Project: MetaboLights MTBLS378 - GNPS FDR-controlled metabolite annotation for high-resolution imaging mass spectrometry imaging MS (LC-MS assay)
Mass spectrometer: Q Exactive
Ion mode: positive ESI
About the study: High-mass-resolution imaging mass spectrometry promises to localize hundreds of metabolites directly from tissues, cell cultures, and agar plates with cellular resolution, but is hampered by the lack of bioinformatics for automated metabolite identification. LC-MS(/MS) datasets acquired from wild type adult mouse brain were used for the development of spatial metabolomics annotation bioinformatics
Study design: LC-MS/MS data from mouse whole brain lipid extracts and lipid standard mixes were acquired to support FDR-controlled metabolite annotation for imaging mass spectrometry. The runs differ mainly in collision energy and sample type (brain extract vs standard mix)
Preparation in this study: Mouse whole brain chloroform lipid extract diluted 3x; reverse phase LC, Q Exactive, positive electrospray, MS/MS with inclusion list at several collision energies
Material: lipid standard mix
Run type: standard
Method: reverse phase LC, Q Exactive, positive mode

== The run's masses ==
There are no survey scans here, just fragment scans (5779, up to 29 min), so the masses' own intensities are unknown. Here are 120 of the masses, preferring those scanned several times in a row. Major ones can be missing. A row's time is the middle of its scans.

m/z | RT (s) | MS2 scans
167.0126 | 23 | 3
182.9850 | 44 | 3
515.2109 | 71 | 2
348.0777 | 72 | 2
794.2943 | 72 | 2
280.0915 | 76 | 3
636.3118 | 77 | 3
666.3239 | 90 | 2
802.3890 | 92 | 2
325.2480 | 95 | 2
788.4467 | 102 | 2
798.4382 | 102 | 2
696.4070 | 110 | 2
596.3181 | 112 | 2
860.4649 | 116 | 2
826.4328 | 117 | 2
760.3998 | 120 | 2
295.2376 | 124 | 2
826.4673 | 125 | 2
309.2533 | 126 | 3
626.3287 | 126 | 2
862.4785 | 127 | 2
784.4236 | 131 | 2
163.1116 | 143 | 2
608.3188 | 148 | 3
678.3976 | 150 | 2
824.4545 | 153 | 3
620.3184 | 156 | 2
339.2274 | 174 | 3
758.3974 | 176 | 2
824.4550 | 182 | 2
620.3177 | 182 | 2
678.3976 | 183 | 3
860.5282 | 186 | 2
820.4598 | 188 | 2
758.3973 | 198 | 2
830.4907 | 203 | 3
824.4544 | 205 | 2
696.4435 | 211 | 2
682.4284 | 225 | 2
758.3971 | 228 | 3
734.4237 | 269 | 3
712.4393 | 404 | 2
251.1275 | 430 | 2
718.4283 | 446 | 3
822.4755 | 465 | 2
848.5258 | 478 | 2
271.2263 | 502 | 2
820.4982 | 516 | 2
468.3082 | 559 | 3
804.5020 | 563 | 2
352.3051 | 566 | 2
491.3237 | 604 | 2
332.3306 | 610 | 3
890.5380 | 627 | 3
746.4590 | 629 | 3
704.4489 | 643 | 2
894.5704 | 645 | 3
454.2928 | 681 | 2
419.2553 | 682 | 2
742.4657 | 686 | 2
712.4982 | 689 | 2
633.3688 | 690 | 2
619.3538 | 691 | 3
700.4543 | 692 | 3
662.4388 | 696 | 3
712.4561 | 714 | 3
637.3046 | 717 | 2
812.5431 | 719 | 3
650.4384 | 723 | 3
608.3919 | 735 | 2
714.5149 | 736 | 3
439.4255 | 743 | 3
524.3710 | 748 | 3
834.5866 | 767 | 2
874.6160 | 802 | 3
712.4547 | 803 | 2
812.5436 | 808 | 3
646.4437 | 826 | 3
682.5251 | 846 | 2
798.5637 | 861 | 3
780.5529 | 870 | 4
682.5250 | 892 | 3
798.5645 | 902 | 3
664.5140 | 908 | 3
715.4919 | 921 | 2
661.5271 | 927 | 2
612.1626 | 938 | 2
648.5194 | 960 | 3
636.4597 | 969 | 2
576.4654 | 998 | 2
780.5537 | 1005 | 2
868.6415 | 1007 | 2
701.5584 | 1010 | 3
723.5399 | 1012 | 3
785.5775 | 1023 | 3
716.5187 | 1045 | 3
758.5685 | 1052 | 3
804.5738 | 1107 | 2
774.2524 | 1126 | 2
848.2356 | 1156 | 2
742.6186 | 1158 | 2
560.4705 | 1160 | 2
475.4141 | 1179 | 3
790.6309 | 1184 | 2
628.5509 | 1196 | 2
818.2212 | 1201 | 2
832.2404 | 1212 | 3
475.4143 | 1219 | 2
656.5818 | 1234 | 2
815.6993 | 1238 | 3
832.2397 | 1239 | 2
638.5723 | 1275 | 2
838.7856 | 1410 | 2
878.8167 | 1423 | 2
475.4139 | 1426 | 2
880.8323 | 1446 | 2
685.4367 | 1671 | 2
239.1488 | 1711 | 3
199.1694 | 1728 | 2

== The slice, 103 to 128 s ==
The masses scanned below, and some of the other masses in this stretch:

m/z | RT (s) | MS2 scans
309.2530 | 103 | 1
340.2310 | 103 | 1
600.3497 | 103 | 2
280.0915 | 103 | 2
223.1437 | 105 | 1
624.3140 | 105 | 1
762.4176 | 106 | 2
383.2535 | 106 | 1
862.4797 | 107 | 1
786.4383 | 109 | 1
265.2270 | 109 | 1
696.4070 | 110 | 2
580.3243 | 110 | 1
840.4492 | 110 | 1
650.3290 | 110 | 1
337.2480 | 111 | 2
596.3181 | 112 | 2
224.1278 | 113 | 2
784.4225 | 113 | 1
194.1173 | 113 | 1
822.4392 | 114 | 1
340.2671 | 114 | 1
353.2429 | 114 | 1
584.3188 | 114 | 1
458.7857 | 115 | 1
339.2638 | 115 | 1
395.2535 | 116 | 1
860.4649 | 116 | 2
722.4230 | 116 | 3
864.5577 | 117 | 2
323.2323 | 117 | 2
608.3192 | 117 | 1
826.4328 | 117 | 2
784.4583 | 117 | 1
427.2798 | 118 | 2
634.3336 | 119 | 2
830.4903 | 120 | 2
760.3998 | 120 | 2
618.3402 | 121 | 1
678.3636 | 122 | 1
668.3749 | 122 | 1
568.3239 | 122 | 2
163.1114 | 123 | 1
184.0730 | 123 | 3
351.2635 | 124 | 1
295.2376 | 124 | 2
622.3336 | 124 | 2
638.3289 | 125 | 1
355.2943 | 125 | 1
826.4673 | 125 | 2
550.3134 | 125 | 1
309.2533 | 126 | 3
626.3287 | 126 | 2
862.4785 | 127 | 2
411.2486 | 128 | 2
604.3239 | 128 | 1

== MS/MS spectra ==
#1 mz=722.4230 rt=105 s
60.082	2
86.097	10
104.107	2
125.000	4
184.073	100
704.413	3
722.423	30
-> By mass alone: 86.097 C5H12N+. Formula candidates: C35H65NO12P+, score 0.85. If right, neutral C35H64NO12P, [M+H]+.

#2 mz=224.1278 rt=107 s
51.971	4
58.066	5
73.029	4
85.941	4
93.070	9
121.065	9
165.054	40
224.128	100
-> Ion formula C12H18NO3+; adduct and structure open.
Peak assignments:
  224.128 C12H18NO3+ precursor
  165.054 C9H9O3+ (loss of C3H9N)
  121.065 C8H9O+ (loss of C4H9NO2)
  93.070 C7H9+ (loss of C5H9NO3)
  73.029 C3H5O2+ (loss of C9H13NO)
  58.066 C3H8N+ (loss of C9H10O3)

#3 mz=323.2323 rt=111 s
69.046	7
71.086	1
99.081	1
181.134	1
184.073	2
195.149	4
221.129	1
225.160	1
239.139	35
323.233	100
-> Formula candidates: C18H31N2O3+, score 0.86. If right, neutral C18H30N2O3, [M+H]+. Assuming C18H31N2O3+: peaks explained: 239.139 C12H19N2O3+, 221.129 C12H17N2O2+, 195.149 C11H19N2O+, 69.046 C3H5N2+.

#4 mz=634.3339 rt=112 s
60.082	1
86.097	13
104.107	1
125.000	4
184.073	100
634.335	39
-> Best ion formula, uncertain: C30H53NO11P+.
Peak assignments:
  634.335 C30H53NO11P+ precursor
  86.097 C5H12N+

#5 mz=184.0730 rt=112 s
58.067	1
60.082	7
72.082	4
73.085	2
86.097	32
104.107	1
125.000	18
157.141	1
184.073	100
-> Ion formula C5H15NO4P+; adduct and structure open.
Peak assignments:
  86.097 C5H12N+ (loss of H3PO4)
  72.082 C4H10N+ (loss of CH5O4P)
  60.082 C3H10N+ (loss of C2H5O4P)
Possible structures for C5H14NO4P [M]+ (probability):
  0.24 Phosphocholine, C[N+](C)(C)CCOP(=O)([O-])O
  0.76 other

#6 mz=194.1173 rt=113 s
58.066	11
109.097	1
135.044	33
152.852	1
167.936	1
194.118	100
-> C11H16NO2+; most likely C11H15NO2 as [M+H]+. No structure assigned.
Peak assignments:
  194.118 C11H16NO2+ precursor
  135.044 C8H7O2+ (loss of C3H9N)
  58.066 C3H8N+ (loss of C8H8O2)
Possible structures for C11H15NO2 [M+H]+ (probability):
  0.26 1,3-Benzodioxolylbutanamine, CCC(N)Cc1ccc2c(c1)OCO2
  0.05 3-[[ethyl(methyl)amino]methyl]benzoic acid, CCN(C)Cc1cccc(C(=O)O)c1
  0.69 other

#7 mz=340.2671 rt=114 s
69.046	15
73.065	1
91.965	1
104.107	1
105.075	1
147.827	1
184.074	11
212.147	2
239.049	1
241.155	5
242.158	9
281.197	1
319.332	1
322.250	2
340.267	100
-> By mass alone: 104.107 C5H14NO+, 73.065 C4H9O+, 69.046 C3H5N2+.

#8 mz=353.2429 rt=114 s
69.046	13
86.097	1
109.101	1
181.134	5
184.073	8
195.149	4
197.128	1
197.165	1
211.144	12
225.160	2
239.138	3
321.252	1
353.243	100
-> By mass alone: 86.097 C5H12N+, 69.046 C3H5N2+.

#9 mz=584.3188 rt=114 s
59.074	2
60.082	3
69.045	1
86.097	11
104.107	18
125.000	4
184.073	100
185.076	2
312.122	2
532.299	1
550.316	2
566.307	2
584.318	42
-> By mass alone: 104.107 C5H14NO+, 86.097 C5H12N+. Possible markers: 104.107 (choline).

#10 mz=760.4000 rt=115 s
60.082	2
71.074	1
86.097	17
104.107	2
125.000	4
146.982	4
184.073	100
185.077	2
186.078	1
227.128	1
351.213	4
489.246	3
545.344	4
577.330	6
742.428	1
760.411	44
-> Best ion formula, uncertain: C35H64NNaO13P+. Another ion of the same compound would help confirm this.
Peak assignments:
  760.411 C35H64NNaO13P+ precursor
  146.982 C2H5NaO4P+
  86.097 C5H12N+

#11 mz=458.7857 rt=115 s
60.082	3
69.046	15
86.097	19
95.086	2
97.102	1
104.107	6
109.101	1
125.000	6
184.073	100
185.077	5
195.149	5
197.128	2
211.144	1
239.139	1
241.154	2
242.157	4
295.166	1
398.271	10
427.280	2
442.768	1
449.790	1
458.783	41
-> By mass alone: 104.107 C5H14NO+, 86.097 C5H12N+, 69.046 C3H5N2+.

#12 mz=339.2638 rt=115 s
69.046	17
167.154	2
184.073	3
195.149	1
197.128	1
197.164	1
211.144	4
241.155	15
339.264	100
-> Best ion formula, uncertain: C19H35N2O3+.
Peak assignments:
  339.264 C19H35N2O3+ precursor
  241.155 C12H21N2O3+ (loss of C7H14)
  211.144 C11H19N2O2+ (loss of C8H16O)
  167.154 C10H19N2+ (loss of C9H16O3)
  69.046 C3H5N2+

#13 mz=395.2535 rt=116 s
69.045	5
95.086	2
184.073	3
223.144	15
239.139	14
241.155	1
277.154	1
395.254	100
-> By mass alone: 95.086 C7H11+, 69.045 C3H5N2+.

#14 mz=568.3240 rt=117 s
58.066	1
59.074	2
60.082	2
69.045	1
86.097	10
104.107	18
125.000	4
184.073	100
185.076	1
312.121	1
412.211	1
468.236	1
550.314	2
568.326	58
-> Tentatively the lipid PC 18:1;O2 (C26H50NO10P, [M+H]+).
Peak assignments:
  568.326 C26H51NO10P+ precursor
  104.107 C5H14NO+
  86.097 C5H12N+

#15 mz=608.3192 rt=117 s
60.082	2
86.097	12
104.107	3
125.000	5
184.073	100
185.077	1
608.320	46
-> By mass alone: 86.097 C5H12N+. Formula candidates: C28H51NO11P+, score 0.70; C33H47NNaO8+, score 0.18. If right, neutral C28H50NO11P, [M+H]+.

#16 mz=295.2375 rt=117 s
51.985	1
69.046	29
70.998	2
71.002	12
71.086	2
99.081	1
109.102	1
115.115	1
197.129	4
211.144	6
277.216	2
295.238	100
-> Best ion formula, uncertain: C17H31N2O2+.
Peak assignments:
  295.238 C17H31N2O2+ precursor
  211.144 C11H19N2O2+ (loss of C6H12)
  197.129 C10H17N2O2+ (loss of C7H14)
  71.086 C5H11+
  69.046 C3H5N2+
Possible structures for C17H30N2O2 [M+H]+ (probability):
  0.12 2-imidazol-1-yltetradecanoic acid, CCCCCCCCCCCCC(C(=O)O)n1ccnc1
  0.11 14-imidazol-1-yltetradecanoic acid, O=C(O)CCCCCCCCCCCCCn1ccnc1
  0.03 CCCCCCCCCCCCCOC(=O)n1ccnc1 (in silico)
  0.74 other

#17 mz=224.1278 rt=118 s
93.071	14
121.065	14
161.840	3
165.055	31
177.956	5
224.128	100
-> Ion formula C12H18NO3+; adduct and structure open.
Peak assignments:
  224.128 C12H18NO3+ precursor
  165.055 C9H9O3+ (loss of C3H9N)
  121.065 C8H9O+ (loss of C4H9NO2)
  93.071 C7H9+ (loss of C5H9NO3)

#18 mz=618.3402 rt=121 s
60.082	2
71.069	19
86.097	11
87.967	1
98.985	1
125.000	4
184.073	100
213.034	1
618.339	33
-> By mass alone: 86.097 C5H12N+. Formula candidates: C30H53NO10P+, score 0.42; C35H49NNaO7+, score 0.09.

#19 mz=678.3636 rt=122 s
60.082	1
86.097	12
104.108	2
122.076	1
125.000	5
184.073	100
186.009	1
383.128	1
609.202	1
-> Best ion formula, uncertain: C32H57NO12P+.
Peak assignments:
  86.097 C5H12N+

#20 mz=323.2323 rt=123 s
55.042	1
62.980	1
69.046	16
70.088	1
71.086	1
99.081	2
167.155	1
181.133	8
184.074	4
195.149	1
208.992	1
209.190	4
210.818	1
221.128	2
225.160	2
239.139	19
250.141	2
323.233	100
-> By mass alone: 167.155 C10H19N2+, 99.081 C6H11O+, 71.086 C5H11+, 69.046 C3H5N2+.

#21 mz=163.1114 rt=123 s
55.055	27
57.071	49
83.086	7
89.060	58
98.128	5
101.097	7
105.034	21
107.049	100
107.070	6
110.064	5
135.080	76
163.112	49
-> Ion formula C11H15O+; adduct and structure open.
Peak assignments:
  163.112 C11H15O+ precursor
  135.080 C9H11O+ (loss of C2H4)
  107.049 C7H7O+ (loss of C4H8)
  105.034 C7H5O+ (loss of C4H10)
  83.086 C6H11+ (loss of C5H4O)
  57.071 C4H9+ (loss of C7H6O)
  55.055 C4H7+ (loss of C7H8O)

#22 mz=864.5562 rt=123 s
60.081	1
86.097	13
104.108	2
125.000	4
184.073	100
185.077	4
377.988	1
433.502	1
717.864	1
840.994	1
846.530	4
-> The ion is best explained as C51H79NO8P+.
Peak assignments:
  86.097 C5H12N+

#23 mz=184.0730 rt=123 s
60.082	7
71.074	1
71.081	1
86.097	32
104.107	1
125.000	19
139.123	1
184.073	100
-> Ion formula C5H15NO4P+; adduct and structure open.
Peak assignments:
  86.097 C5H12N+ (loss of H3PO4)
  60.082 C3H10N+ (loss of C2H5O4P)

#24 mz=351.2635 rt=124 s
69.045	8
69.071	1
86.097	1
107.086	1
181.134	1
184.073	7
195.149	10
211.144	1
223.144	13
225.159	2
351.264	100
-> By mass alone: 86.097 C5H12N+, 69.071 C5H9+, 69.045 C3H5N2+.

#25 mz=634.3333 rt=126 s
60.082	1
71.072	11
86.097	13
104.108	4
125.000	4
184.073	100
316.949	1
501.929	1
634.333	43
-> Best ion formula, uncertain: C30H53NO11P+.
Peak assignments:
  634.333 C30H53NO11P+ precursor
  104.108 C5H14NO+
  86.097 C5H12N+

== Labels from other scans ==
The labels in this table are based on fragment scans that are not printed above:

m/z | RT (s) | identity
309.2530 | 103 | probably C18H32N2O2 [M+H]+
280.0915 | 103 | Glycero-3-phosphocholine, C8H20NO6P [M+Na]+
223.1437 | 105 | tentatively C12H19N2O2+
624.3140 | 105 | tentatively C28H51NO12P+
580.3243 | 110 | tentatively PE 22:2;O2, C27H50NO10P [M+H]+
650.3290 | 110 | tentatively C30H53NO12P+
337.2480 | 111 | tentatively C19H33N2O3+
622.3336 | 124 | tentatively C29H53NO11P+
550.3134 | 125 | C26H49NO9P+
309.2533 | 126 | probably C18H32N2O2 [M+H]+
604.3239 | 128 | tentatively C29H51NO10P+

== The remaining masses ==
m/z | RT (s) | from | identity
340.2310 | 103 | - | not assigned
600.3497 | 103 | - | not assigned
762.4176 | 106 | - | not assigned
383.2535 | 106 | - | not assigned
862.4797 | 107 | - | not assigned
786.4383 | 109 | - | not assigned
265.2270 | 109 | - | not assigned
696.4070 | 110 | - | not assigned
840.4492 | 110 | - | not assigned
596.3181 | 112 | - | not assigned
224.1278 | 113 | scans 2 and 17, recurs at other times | C12H18NO3+ (perhaps background, or a peak's tail)
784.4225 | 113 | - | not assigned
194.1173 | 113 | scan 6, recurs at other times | probably C11H15NO2 [M+H]+ (perhaps background, or a peak's tail)
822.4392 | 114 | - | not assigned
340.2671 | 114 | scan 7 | not assigned
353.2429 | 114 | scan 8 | not assigned
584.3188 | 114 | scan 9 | not assigned
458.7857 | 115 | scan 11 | not assigned
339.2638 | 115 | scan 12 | tentatively C19H35N2O3+
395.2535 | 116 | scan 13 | not assigned
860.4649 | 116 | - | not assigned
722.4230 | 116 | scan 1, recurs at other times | not assigned (perhaps background, or a peak's tail)
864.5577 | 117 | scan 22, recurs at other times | C51H79NO8P+ (perhaps background, or a peak's tail)
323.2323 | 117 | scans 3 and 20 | not assigned
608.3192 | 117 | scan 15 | not assigned
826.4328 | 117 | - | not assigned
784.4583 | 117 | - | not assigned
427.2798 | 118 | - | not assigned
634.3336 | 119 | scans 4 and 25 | tentatively C30H53NO11P+
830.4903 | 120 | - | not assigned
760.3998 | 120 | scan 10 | tentatively C35H64NNaO13P+
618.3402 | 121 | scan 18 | not assigned
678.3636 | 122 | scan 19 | tentatively C32H57NO12P+
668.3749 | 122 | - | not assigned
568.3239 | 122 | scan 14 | tentatively PC 18:1;O2, C26H50NO10P [M+H]+
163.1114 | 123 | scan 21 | C11H15O+
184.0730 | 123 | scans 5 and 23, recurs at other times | C5H15NO4P+ (perhaps background, or a peak's tail)
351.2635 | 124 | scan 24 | not assigned
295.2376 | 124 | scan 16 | tentatively C17H31N2O2+
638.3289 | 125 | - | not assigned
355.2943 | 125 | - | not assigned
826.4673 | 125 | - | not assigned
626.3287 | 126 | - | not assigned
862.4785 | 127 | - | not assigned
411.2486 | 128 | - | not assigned